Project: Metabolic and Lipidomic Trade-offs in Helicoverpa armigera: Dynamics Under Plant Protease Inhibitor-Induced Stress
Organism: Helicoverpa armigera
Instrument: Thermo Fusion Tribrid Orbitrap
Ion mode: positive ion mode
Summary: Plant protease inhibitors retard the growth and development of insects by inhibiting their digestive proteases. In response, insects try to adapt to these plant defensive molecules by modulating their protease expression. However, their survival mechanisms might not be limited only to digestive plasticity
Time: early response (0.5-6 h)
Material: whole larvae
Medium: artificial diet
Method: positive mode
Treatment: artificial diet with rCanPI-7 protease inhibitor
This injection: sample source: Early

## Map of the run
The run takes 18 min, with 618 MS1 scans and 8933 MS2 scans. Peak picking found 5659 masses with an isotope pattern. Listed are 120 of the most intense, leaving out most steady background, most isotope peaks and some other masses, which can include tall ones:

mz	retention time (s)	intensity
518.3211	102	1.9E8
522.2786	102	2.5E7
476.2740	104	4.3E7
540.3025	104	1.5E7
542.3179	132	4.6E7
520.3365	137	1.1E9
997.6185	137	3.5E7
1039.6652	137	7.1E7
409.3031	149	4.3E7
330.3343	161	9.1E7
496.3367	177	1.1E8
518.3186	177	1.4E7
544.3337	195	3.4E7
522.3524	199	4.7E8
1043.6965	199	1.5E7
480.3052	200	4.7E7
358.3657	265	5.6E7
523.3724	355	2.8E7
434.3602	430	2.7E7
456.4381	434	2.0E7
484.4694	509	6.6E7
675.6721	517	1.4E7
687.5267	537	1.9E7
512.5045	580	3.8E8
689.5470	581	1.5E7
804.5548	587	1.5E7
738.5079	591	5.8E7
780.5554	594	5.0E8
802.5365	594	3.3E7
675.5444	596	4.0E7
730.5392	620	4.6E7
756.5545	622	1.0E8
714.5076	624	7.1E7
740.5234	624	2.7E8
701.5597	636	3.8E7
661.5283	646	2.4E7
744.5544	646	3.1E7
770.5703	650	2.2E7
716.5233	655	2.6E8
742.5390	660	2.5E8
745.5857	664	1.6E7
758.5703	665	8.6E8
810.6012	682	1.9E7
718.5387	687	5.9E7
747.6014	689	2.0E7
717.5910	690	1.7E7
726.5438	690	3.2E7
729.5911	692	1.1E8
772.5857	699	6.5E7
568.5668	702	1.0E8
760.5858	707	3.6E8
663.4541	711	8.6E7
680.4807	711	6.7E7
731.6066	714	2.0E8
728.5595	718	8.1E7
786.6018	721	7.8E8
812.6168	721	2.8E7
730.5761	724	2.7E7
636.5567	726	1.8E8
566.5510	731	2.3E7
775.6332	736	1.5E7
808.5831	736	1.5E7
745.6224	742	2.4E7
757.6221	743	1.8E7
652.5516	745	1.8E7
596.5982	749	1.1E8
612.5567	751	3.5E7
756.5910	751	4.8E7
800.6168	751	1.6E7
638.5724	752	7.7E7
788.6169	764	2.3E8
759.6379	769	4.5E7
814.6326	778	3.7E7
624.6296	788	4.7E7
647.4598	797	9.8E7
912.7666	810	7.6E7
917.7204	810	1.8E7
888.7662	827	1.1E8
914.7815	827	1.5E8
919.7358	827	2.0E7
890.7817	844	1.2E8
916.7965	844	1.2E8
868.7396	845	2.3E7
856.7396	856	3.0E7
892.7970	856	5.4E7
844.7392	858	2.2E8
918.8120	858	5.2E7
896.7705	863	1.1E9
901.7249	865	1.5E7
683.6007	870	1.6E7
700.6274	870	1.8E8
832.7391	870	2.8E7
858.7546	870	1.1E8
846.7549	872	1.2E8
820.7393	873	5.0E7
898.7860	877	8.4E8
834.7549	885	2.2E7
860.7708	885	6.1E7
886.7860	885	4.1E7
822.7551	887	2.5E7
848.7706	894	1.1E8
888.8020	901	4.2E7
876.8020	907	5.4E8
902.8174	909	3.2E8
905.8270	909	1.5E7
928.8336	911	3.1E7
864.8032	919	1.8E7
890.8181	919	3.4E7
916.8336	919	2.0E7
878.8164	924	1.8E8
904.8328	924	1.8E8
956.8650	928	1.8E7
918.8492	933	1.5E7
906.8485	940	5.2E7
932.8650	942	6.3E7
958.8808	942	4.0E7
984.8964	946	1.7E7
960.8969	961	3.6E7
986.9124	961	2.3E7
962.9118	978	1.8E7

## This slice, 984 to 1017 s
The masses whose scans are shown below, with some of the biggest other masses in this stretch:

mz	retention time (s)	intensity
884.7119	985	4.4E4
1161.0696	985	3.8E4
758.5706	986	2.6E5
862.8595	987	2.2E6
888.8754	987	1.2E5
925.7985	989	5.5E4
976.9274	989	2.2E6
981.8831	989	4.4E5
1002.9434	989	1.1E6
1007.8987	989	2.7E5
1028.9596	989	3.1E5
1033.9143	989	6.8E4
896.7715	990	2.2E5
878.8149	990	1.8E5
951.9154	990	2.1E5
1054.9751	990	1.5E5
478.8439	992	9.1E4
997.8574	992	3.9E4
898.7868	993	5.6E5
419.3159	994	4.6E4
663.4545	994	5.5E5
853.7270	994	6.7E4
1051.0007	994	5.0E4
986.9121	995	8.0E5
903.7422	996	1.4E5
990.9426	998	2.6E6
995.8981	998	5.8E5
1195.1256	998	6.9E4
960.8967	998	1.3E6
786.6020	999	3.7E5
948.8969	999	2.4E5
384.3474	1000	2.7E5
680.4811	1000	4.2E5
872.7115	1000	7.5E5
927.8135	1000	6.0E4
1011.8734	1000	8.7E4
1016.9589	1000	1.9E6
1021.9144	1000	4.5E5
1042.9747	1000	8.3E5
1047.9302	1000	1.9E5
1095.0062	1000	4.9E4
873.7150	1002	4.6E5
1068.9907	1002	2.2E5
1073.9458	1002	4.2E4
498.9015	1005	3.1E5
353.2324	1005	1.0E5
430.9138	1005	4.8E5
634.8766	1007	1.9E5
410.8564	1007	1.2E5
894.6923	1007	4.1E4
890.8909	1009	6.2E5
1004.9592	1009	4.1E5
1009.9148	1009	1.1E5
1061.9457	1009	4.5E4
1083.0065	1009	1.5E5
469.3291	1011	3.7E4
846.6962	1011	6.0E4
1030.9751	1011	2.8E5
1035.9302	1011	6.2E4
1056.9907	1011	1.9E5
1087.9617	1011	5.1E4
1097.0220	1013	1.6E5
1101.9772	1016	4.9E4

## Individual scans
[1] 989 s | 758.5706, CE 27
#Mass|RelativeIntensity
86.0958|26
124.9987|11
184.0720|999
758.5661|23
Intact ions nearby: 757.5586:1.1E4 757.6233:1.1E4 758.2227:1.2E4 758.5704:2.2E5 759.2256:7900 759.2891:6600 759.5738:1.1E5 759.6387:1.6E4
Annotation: [M+H]+ of PC 34:2, C42H80NO8P. Confidence 0.99.
Peak assignments: 758.5661 C42H81NO8P+ precursor; 184.0720 C5H15NO4P+

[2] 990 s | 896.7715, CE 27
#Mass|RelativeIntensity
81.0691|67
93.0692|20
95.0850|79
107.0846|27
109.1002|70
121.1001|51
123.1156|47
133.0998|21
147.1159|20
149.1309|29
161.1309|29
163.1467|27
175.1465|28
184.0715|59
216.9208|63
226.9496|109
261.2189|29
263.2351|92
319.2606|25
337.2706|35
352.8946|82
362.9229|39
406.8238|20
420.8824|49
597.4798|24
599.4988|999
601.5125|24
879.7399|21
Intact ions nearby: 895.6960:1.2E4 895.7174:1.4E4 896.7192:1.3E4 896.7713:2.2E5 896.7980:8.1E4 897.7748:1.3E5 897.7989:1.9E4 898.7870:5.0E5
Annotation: Tentative composition C57H102NO6+.
Peak assignments: 599.4988 C39H67O4+; 263.2351 C18H31O+; 123.1156 C9H15+; 121.1001 C9H13+; 109.1002 C8H13+; 95.0850 C7H11+; 81.0691 C6H9+

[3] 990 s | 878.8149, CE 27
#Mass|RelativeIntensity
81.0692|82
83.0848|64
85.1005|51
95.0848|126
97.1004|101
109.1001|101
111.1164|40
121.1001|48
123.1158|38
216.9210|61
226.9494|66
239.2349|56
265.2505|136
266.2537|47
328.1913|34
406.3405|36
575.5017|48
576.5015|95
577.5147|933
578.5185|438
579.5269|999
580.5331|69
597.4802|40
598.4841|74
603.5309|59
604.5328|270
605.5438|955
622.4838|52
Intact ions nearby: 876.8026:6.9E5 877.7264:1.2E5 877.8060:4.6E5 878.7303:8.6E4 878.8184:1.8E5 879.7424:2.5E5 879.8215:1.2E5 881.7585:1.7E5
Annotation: [M+NH4]+ of TG 52:1, C55H104O6 (rule-based lipid annotation).
Peak assignments: 605.5438 C39H73O4+; 579.5269 C37H71O4+; 577.5147 C37H69O4+; 265.2505 C18H33O+; 239.2349 C16H31O+; 121.1001 C9H13+; 111.1164 C8H15+; 109.1001 C8H13+; 97.1004 C7H13+; 95.0848 C7H11+; 85.1005 C6H13+; 83.0848 C6H11+; 81.0692 C6H9+

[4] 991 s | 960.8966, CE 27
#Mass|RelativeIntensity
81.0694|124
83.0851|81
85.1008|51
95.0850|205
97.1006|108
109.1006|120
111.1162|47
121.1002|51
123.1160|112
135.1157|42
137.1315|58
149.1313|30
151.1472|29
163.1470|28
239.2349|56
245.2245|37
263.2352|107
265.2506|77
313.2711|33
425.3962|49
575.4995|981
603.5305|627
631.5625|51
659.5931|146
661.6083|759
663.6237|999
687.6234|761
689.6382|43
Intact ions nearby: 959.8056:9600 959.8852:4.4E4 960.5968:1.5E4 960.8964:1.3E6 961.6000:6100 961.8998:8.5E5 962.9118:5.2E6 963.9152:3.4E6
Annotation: [M+NH4]+ of TG 58:2, C61H114O6 (rule-based lipid annotation). Only the total of carbons and double bonds is known.
Peak assignments: 689.6382 C45H85O4+; 687.6234 C45H83O4+; 663.6237 C43H83O4+; 661.6083 C43H81O4+; 659.5931 C43H79O4+; 631.5625 C41H75O4+; 603.5305 C39H71O4+; 575.4995 C37H67O4+; 425.3962 C27H53O3+; 265.2506 C18H33O+; 263.2352 C18H31O+; 239.2349 C16H31O+; 137.1315 C10H17+; 135.1157 C10H15+; 123.1160 C9H15+; 121.1002 C9H13+; 111.1162 C8H15+; 109.1006 C8H13+; 97.1006 C7H13+; 95.0850 C7H11+; 85.1008 C6H13+; 83.0851 C6H11+; 81.0694 C6H9+

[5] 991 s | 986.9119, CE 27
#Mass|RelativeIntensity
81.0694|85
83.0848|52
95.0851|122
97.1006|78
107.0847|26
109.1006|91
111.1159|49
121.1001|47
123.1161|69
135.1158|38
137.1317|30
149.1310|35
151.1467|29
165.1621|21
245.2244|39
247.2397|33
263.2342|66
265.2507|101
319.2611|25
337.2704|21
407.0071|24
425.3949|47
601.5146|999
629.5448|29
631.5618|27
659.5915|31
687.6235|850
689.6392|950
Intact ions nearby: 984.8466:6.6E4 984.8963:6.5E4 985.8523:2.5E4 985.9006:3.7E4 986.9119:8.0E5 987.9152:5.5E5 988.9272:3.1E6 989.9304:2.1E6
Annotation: Level 3: TG 60:3 | C63H116O6 | [M+NH4]+. Only the total of carbons and double bonds is known.
Peak assignments: 689.6392 C45H85O4+; 687.6235 C45H83O4+; 601.5146 C39H69O4+; 425.3949 C27H53O3+; 265.2507 C18H33O+; 263.2342 C18H31O+; 123.1161 C9H15+; 121.1001 C9H13+; 111.1159 C8H15+; 109.1006 C8H13+; 97.1006 C7H13+; 95.0851 C7H11+; 83.0848 C6H11+; 81.0694 C6H9+

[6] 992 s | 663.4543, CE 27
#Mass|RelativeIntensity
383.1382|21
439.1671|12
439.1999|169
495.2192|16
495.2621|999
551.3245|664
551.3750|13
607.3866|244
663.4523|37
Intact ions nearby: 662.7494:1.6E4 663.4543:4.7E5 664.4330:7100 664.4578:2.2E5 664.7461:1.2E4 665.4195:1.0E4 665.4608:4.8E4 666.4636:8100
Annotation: [M+H]+, C42H63O4P, CC(C)(C)c1ccc(OP(=O)(Oc2ccc(C(C)(C)C)cc2C(C)(C)C)Oc2ccc(C(C)(C)C)cc2C(C)(C)C)c(C(C)(C)C)c1, Tris(2,4-di-tert-butylphenyl)phosphate [level 2]. Class: Organic acids and derivatives / Organic phosphoric acids and derivatives.
Peak assignments: 663.4523 C42H64O4P+ precursor; 607.3866 C38H56O4P+ loss of C4H8; 551.3245 C34H48O4P+ loss of C8H16; 495.2621 C30H40O4P+ loss of C12H24; 439.1999 C26H32O4P+; 383.1382 C22H24O4P+

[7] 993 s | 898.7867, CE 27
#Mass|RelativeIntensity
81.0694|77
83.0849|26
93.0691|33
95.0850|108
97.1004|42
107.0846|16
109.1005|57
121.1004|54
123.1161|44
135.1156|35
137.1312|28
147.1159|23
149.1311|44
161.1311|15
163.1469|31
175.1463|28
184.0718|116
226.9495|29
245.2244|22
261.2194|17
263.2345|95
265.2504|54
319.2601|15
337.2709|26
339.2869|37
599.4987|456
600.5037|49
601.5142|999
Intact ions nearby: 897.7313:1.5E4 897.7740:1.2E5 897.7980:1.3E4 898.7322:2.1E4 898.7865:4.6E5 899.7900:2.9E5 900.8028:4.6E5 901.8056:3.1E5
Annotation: Likely formula C57H100O6 ([M+NH4]+, ion C57H104NO6+). Confidence 0.98. Class: Glycerolipids.
Peak assignments: 601.5142 C39H69O4+; 599.4987 C39H67O4+; 265.2504 C18H33O+; 263.2345 C18H31O+; 149.1311 C11H17+; 123.1161 C9H15+; 121.1004 C9H13+; 109.1005 C8H13+; 97.1004 C7H13+; 95.0850 C7H11+; 81.0694 C6H9+

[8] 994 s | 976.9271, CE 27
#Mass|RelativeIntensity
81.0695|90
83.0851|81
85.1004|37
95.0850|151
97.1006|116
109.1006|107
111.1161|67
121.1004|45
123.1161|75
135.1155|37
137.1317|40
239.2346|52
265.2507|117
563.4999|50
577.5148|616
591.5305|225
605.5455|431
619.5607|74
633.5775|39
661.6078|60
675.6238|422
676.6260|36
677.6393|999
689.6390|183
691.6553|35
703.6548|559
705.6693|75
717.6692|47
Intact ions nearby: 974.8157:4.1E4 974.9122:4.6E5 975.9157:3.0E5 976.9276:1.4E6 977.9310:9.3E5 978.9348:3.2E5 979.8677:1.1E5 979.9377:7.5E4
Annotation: triacylglycerol; TG 59:1; C62H118O6; [M+NH4]+. Sum composition; the individual chains are not resolved.
Peak assignments: 717.6692 C47H89O4+; 705.6693 C46H89O4+; 703.6548 C46H87O4+; 689.6390 C45H85O4+; 677.6393 C44H85O4+; 675.6238 C44H83O4+; 661.6078 C43H81O4+; 619.5607 C40H75O4+; 605.5455 C39H73O4+; 591.5305 C38H71O4+; 577.5148 C37H69O4+; 563.4999 C36H67O4+; 265.2507 C18H33O+; 239.2346 C16H31O+; 123.1161 C9H15+; 121.1004 C9H13+; 111.1161 C8H15+; 109.1006 C8H13+; 97.1006 C7H13+; 95.0850 C7H11+; 83.0851 C6H11+; 81.0695 C6H9+

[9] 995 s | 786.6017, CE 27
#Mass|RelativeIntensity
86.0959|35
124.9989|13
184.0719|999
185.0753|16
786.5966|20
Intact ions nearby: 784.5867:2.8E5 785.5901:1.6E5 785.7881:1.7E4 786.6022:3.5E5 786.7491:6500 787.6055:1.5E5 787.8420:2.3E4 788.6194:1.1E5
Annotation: The ion is C44H85NO8P+. Confidence 1.00. Class: Glycerophospholipids.
Peak assignments: 786.5966 C44H85NO8P+ precursor; 184.0719 C5H15NO4P+

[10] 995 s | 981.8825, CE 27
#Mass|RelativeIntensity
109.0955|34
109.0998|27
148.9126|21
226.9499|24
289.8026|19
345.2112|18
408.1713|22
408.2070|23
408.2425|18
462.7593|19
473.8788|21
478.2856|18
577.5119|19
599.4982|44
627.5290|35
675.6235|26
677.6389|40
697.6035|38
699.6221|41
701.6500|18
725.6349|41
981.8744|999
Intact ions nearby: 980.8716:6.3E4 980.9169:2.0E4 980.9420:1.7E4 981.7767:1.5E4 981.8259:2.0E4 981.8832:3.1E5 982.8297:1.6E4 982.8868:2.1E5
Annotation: Elutes with scan 8, and together they fit one molecule, C62H118O6, as [M+NH4]+ there and [M+Na]+ here. That would make the ion C62H118NaO6+.
Peak assignments: 981.8744 C62H118NaO6+ precursor; 725.6349 C46H86NaO4+; 697.6035 C44H82NaO4+; 627.5290 C39H72NaO4+; 599.4982 C37H68NaO4+; 109.0998 C8H13+

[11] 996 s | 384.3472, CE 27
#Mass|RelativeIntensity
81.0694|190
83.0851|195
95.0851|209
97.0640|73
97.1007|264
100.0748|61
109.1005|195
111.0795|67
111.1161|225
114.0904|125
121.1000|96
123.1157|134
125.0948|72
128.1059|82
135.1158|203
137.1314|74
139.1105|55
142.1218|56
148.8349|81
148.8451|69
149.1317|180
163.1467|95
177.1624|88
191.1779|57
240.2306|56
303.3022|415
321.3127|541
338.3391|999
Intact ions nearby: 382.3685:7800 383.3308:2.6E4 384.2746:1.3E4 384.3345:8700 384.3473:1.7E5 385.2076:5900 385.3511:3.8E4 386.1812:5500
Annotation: Likely formula C23H45NO3 ([M+H]+, ion C23H46NO3+). Confidence 0.97.
Peak assignments: 338.3391 C22H44NO+ loss of CH2O2; 321.3127 C22H41O+ loss of CH5NO2; 303.3022 C22H39+; 240.2306 C15H30NO+ loss of C8H16O2; 191.1779 C14H23+; 177.1624 C13H21+; 163.1467 C12H19+; 149.1317 C11H17+; 142.1218 C8H16NO+; 139.1105 C9H15O+; 137.1314 C10H17+; 135.1158 C10H15+; 128.1059 C7H14NO+; 125.0948 C8H13O+; 123.1157 C9H15+; 121.1000 C9H13+; 114.0904 C6H12NO+; 111.1161 C8H15+; 111.0795 C7H11O+; 109.1005 C8H13+; 100.0748 C5H10NO+; 97.1007 C7H13+; 97.0640 C6H9O+; 95.0851 C7H11+; 83.0851 C6H11+; 81.0694 C6H9+
Ranked candidates for C23H45NO3 [M+H]+: 23-amino-23-oxotricosanoic acid, NC(=O)CCCCCCCCCCCCCCCCCCCCCC(=O)O (14%); none of these (86%)

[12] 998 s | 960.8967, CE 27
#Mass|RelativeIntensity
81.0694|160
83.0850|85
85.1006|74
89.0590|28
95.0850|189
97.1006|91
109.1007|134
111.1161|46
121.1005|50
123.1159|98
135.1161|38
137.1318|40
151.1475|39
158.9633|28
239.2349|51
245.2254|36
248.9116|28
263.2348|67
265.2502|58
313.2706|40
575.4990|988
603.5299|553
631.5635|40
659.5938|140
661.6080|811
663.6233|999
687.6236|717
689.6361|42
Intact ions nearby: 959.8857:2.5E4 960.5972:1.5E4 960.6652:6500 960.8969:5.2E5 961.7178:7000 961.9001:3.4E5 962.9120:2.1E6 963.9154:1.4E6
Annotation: Level 3: TG 58:2 | C61H114O6 | [M+NH4]+.
Peak assignments: 689.6361 C45H85O4+; 687.6236 C45H83O4+; 663.6233 C43H83O4+; 661.6080 C43H81O4+; 659.5938 C43H79O4+; 603.5299 C39H71O4+; 575.4990 C37H67O4+; 313.2706 C19H37O3+; 265.2502 C18H33O+; 263.2348 C18H31O+; 239.2349 C16H31O+; 123.1159 C9H15+; 121.1005 C9H13+; 111.1161 C8H15+; 109.1007 C8H13+; 97.1006 C7H13+; 95.0850 C7H11+; 85.1006 C6H13+; 83.0850 C6H11+; 81.0694 C6H9+

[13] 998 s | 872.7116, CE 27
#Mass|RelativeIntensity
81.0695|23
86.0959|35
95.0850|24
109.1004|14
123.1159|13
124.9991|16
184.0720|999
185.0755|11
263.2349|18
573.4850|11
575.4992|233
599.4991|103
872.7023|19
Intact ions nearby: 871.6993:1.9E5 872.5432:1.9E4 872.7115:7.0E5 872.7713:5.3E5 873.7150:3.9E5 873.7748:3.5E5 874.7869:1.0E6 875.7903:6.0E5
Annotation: PC 42:1, C50H98NO8P, [M+H]+; phosphatidylcholine by its class-specific fragments. Only the total of carbons and double bonds is known.
Peak assignments: 872.7023 C50H99NO8P+ precursor; 575.4992 C37H67O4+; 184.0720 C5H15NO4P+

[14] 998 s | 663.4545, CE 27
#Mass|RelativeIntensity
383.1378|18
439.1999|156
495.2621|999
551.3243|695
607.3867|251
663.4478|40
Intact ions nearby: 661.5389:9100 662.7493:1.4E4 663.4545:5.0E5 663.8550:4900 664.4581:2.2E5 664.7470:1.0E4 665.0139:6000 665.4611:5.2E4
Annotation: Tris(2,4-di-tert-butylphenyl)phosphate, C42H63O4P, [M+H]+, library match (level 2). SMILES CC(C)(C)c1ccc(OP(=O)(Oc2ccc(C(C)(C)C)cc2C(C)(C)C)Oc2ccc(C(C)(C)C)cc2C(C)(C)C)c(C(C)(C)C)c1. Compound class: Organic phosphoric acids and derivatives.
Peak assignments: 663.4478 C42H64O4P+ precursor; 607.3867 C38H56O4P+ loss of C4H8; 551.3243 C34H48O4P+ loss of C8H16; 495.2621 C30H40O4P+ loss of C12H24; 439.1999 C26H32O4P+; 383.1378 C22H24O4P+

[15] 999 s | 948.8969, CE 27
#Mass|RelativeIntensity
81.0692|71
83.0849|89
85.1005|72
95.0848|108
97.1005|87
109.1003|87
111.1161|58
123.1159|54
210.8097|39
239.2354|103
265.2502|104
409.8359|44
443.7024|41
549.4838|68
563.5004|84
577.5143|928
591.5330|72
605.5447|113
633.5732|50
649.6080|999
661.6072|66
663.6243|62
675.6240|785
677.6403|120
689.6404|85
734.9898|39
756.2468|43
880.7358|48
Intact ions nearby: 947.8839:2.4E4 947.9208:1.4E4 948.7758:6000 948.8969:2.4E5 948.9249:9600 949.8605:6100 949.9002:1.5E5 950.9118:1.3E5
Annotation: triacylglycerol; TG 57:1; C60H114O6; [M+NH4]+.
Peak assignments: 689.6404 C45H85O4+; 677.6403 C44H85O4+; 675.6240 C44H83O4+; 663.6243 C43H83O4+; 661.6072 C43H81O4+; 649.6080 C42H81O4+; 633.5732 C41H77O4+; 605.5447 C39H73O4+; 591.5330 C38H71O4+; 577.5143 C37H69O4+; 563.5004 C36H67O4+; 549.4838 C35H65O4+; 265.2502 C18H33O+; 239.2354 C16H31O+; 123.1159 C9H15+; 111.1161 C8H15+; 109.1003 C8H13+; 97.1005 C7H13+; 95.0848 C7H11+; 85.1005 C6H13+; 83.0849 C6H11+; 81.0692 C6H9+

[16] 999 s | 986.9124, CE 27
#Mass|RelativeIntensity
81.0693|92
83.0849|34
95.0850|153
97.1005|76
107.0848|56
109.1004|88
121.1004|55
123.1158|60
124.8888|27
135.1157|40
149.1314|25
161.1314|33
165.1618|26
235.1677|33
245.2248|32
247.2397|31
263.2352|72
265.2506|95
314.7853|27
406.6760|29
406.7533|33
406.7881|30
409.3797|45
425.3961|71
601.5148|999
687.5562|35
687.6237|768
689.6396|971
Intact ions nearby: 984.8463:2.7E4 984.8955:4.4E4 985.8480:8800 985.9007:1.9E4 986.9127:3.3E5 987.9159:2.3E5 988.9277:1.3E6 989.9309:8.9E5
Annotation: [M+NH4]+ of TG 60:3, C63H116O6 (rule-based lipid annotation).
Peak assignments: 689.6396 C45H85O4+; 687.6237 C45H83O4+; 601.5148 C39H69O4+; 425.3961 C27H53O3+; 409.3797 C30H49+; 265.2506 C18H33O+; 263.2352 C18H31O+; 123.1158 C9H15+; 121.1004 C9H13+; 109.1004 C8H13+; 107.0848 C8H11+; 97.1005 C7H13+; 95.0850 C7H11+; 81.0693 C6H9+

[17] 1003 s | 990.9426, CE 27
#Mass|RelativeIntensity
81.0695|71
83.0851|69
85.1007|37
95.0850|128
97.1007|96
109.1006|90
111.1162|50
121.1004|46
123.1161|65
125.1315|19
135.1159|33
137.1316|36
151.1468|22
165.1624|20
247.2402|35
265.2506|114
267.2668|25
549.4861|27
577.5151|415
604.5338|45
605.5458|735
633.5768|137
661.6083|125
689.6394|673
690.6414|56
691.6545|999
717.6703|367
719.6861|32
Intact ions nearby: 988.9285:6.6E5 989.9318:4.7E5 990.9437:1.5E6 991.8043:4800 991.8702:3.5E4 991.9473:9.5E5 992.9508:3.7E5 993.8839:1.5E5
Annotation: Lipid: TG 60:1 (C63H120O6, [M+NH4]+). Sum composition; the individual chains are not resolved.
Peak assignments: 717.6703 C47H89O4+; 691.6545 C45H87O4+; 689.6394 C45H85O4+; 661.6083 C43H81O4+; 633.5768 C41H77O4+; 605.5458 C39H73O4+; 577.5151 C37H69O4+; 265.2506 C18H33O+; 123.1161 C9H15+; 121.1004 C9H13+; 111.1162 C8H15+; 109.1006 C8H13+; 97.1007 C7H13+; 95.0850 C7H11+; 83.0851 C6H11+; 81.0695 C6H9+

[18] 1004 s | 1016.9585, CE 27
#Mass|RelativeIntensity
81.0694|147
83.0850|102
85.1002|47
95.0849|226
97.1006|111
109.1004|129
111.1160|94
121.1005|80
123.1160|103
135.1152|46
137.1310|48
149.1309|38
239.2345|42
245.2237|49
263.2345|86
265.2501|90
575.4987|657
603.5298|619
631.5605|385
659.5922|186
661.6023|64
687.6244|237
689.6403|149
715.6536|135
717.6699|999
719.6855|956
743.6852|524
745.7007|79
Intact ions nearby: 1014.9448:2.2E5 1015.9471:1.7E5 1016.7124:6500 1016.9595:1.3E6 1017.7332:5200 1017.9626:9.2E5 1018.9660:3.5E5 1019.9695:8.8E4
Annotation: Lipid: TG 62:2 (C65H122O6, [M+NH4]+). Only the total of carbons and double bonds is known.
Peak assignments: 745.7007 C49H93O4+; 743.6852 C49H91O4+; 719.6855 C47H91O4+; 717.6699 C47H89O4+; 715.6536 C47H87O4+; 689.6403 C45H85O4+; 687.6244 C45H83O4+; 659.5922 C43H79O4+; 631.5605 C41H75O4+; 603.5298 C39H71O4+; 575.4987 C37H67O4+; 265.2501 C18H33O+; 263.2345 C18H31O+; 245.2237 C18H29+; 239.2345 C16H31O+; 137.1310 C10H17+; 135.1152 C10H15+; 123.1160 C9H15+; 121.1005 C9H13+; 111.1160 C8H15+; 109.1004 C8H13+; 97.1006 C7H13+; 95.0849 C7H11+; 85.1002 C6H13+; 83.0850 C6H11+; 81.0694 C6H9+

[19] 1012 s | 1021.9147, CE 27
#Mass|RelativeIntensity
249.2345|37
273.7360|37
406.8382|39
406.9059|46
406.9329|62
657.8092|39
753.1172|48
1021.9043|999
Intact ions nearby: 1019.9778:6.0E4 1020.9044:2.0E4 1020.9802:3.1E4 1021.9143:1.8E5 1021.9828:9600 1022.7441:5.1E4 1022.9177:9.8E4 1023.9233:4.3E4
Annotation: Elutes with scan 18, and together they fit one molecule, C65H122O6, as [M+NH4]+ there and [M+Na]+ here. Without that clue: Tentative composition C67H121O6+. This scan alone may not settle the call.

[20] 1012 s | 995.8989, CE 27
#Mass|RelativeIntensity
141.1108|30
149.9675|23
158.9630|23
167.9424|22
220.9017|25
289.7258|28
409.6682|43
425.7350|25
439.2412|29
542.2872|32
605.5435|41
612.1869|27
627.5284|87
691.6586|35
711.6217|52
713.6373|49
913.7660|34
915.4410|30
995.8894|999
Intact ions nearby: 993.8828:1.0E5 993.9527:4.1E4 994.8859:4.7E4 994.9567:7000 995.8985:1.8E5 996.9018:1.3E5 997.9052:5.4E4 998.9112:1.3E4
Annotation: Elutes with scan 17, and the two masses fit one molecule, C63H120O6, as [M+NH4]+ there and [M+Na]+ here. Without that clue: Tentative composition C65H119O6+.

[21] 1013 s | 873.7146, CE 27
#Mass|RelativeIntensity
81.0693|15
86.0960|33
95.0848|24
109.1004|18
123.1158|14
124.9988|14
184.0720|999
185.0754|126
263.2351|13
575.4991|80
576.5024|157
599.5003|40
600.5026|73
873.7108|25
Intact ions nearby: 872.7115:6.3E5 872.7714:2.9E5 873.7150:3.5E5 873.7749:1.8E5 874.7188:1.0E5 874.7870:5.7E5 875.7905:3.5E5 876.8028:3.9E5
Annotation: [M+H]+ of PC 42:1, C50H98NO8P. The selected precursor is its M+1 isotope peak. Confidence 0.93.

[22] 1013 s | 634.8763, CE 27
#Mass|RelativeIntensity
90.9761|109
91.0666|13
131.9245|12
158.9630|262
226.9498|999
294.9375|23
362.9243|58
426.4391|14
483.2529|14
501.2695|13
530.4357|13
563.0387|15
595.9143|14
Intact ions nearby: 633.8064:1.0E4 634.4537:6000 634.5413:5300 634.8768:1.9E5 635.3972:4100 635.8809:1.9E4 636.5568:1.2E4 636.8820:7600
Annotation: Likely salt cluster ion. Confidence 0.80.

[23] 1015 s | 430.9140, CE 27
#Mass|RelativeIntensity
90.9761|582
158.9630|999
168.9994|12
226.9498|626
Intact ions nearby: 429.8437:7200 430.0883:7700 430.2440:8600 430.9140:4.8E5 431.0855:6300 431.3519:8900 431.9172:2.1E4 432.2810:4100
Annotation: Likely salt cluster ion. Confidence 0.80.

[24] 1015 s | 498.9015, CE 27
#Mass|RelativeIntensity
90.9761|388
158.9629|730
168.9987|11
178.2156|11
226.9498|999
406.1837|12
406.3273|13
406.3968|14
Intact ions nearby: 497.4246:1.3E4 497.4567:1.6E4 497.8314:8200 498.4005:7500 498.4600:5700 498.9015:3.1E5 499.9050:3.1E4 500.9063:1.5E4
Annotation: Likely salt cluster ion. Confidence 0.96.

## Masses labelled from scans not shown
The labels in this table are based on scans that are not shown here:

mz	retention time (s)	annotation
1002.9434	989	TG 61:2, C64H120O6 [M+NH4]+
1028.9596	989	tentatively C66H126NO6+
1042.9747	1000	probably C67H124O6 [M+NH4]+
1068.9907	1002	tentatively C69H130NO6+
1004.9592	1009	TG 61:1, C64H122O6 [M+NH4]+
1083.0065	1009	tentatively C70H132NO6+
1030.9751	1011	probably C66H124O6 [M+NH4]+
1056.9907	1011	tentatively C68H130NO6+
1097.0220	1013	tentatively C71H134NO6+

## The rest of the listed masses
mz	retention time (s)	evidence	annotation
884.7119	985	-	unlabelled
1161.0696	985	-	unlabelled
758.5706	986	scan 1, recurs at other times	PC 34:2, C42H80NO8P [M+H]+ (perhaps background, or a peak's tail)
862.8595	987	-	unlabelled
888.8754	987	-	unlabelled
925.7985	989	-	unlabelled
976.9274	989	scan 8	TG 59:1, C62H118O6 [M+NH4]+
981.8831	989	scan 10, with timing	probably [M+Na]+ of the molecule that gives 976.9274 (TG 59:1)
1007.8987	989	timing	probably [M+Na]+ of the molecule that gives 1002.9434 (TG 61:2)
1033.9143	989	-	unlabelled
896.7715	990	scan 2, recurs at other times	tentatively C57H102NO6+ (perhaps background, or a peak's tail)
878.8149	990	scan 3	TG 52:1, C55H104O6 [M+NH4]+
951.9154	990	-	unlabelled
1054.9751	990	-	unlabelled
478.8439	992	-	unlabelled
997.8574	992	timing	probably [M+K]+ of the molecule that gives 976.9274 (TG 59:1)
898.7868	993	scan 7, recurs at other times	probably C57H100O6 [M+NH4]+ (perhaps background, or a peak's tail)
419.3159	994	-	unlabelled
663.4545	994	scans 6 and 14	putatively Tris(2,4-di-tert-butylphenyl)phosphate, C42H63O4P [M+H]+, usually a lab contaminant
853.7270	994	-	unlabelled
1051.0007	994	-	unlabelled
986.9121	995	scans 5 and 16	TG 60:3, C63H116O6 [M+NH4]+
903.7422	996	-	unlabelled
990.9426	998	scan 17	TG 60:1, C63H120O6 [M+NH4]+
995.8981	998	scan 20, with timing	tentatively C65H119O6+, though it may just be [M+Na]+ of the molecule that gives 990.9426 (TG 60:1)
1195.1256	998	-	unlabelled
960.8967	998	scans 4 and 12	TG 58:2, C61H114O6 [M+NH4]+
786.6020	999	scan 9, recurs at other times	C44H85NO8P+ (perhaps background, or a peak's tail)
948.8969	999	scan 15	TG 57:1, C60H114O6 [M+NH4]+
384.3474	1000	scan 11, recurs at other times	probably C23H45NO3 [M+H]+ (perhaps background, or a peak's tail)
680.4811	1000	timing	probably [M+NH4]+ of the molecule that gives 663.4545 (putatively Tris(2,4-di-tert-butylphenyl)phosphate), usually a lab contaminant
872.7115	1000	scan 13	PC 42:1, C50H98NO8P [M+H]+
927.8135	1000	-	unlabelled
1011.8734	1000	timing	probably [M+K]+ of the molecule that gives 990.9426 (TG 60:1)
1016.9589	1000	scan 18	TG 62:2, C65H122O6 [M+NH4]+
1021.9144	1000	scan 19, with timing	tentatively C67H121O6+, though it may just be [M+Na]+ of the molecule that gives 1016.9589 (TG 62:2)
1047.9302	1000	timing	probably [M+Na]+ of the molecule that gives 1042.9747 (C67H124O6)
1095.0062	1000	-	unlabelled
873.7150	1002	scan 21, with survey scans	probably an isotope peak of 872.7115
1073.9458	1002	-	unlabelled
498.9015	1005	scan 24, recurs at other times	probably a salt cluster ion (perhaps background, or a peak's tail)
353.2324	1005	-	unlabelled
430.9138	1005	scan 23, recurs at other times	probably a salt cluster ion (perhaps background, or a peak's tail)
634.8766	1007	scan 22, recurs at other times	probably a salt cluster ion (perhaps background, or a peak's tail)
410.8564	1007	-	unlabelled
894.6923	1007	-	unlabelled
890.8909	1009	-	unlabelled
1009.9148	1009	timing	probably [M+Na]+ of the molecule that gives 1004.9592 (TG 61:1)
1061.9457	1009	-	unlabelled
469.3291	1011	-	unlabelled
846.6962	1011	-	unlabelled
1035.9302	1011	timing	probably [M+Na]+ of the molecule that gives 1030.9751 (C66H124O6)
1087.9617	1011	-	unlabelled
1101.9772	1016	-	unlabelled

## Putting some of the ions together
- At 989 s, 3 masses probably come from one molecule, TG 59:1 (C62H118O6): 976.9274 [M+NH4]+, 981.8831 [M+Na]+ and 997.8574 [M+K]+.
- At 989 s, 2 masses probably come from one molecule, TG 61:2 (C64H120O6): 1002.9434 [M+NH4]+ and 1007.8987 [M+Na]+.
- At 994 s, 2 masses probably come from one molecule, putatively Tris(2,4-di-tert-butylphenyl)phosphate (C42H63O4P), usually a lab contaminant: 663.4545 [M+H]+ and 680.4811 [M+NH4]+.
- At 998 s, 2 masses probably come from one molecule, TG 60:1 (C63H120O6): 990.9426 [M+NH4]+ and 1011.8734 [M+K]+.
- At 1000 s, 2 masses probably come from one molecule, C67H124O6: 1042.9747 [M+NH4]+ and 1047.9302 [M+Na]+.
- At 1009 s, 2 masses probably come from one molecule, TG 61:1 (C64H122O6): 1004.9592 [M+NH4]+ and 1009.9148 [M+Na]+.
- At 1011 s, 2 masses probably come from one molecule, C66H124O6: 1030.9751 [M+NH4]+ and 1035.9302 [M+Na]+.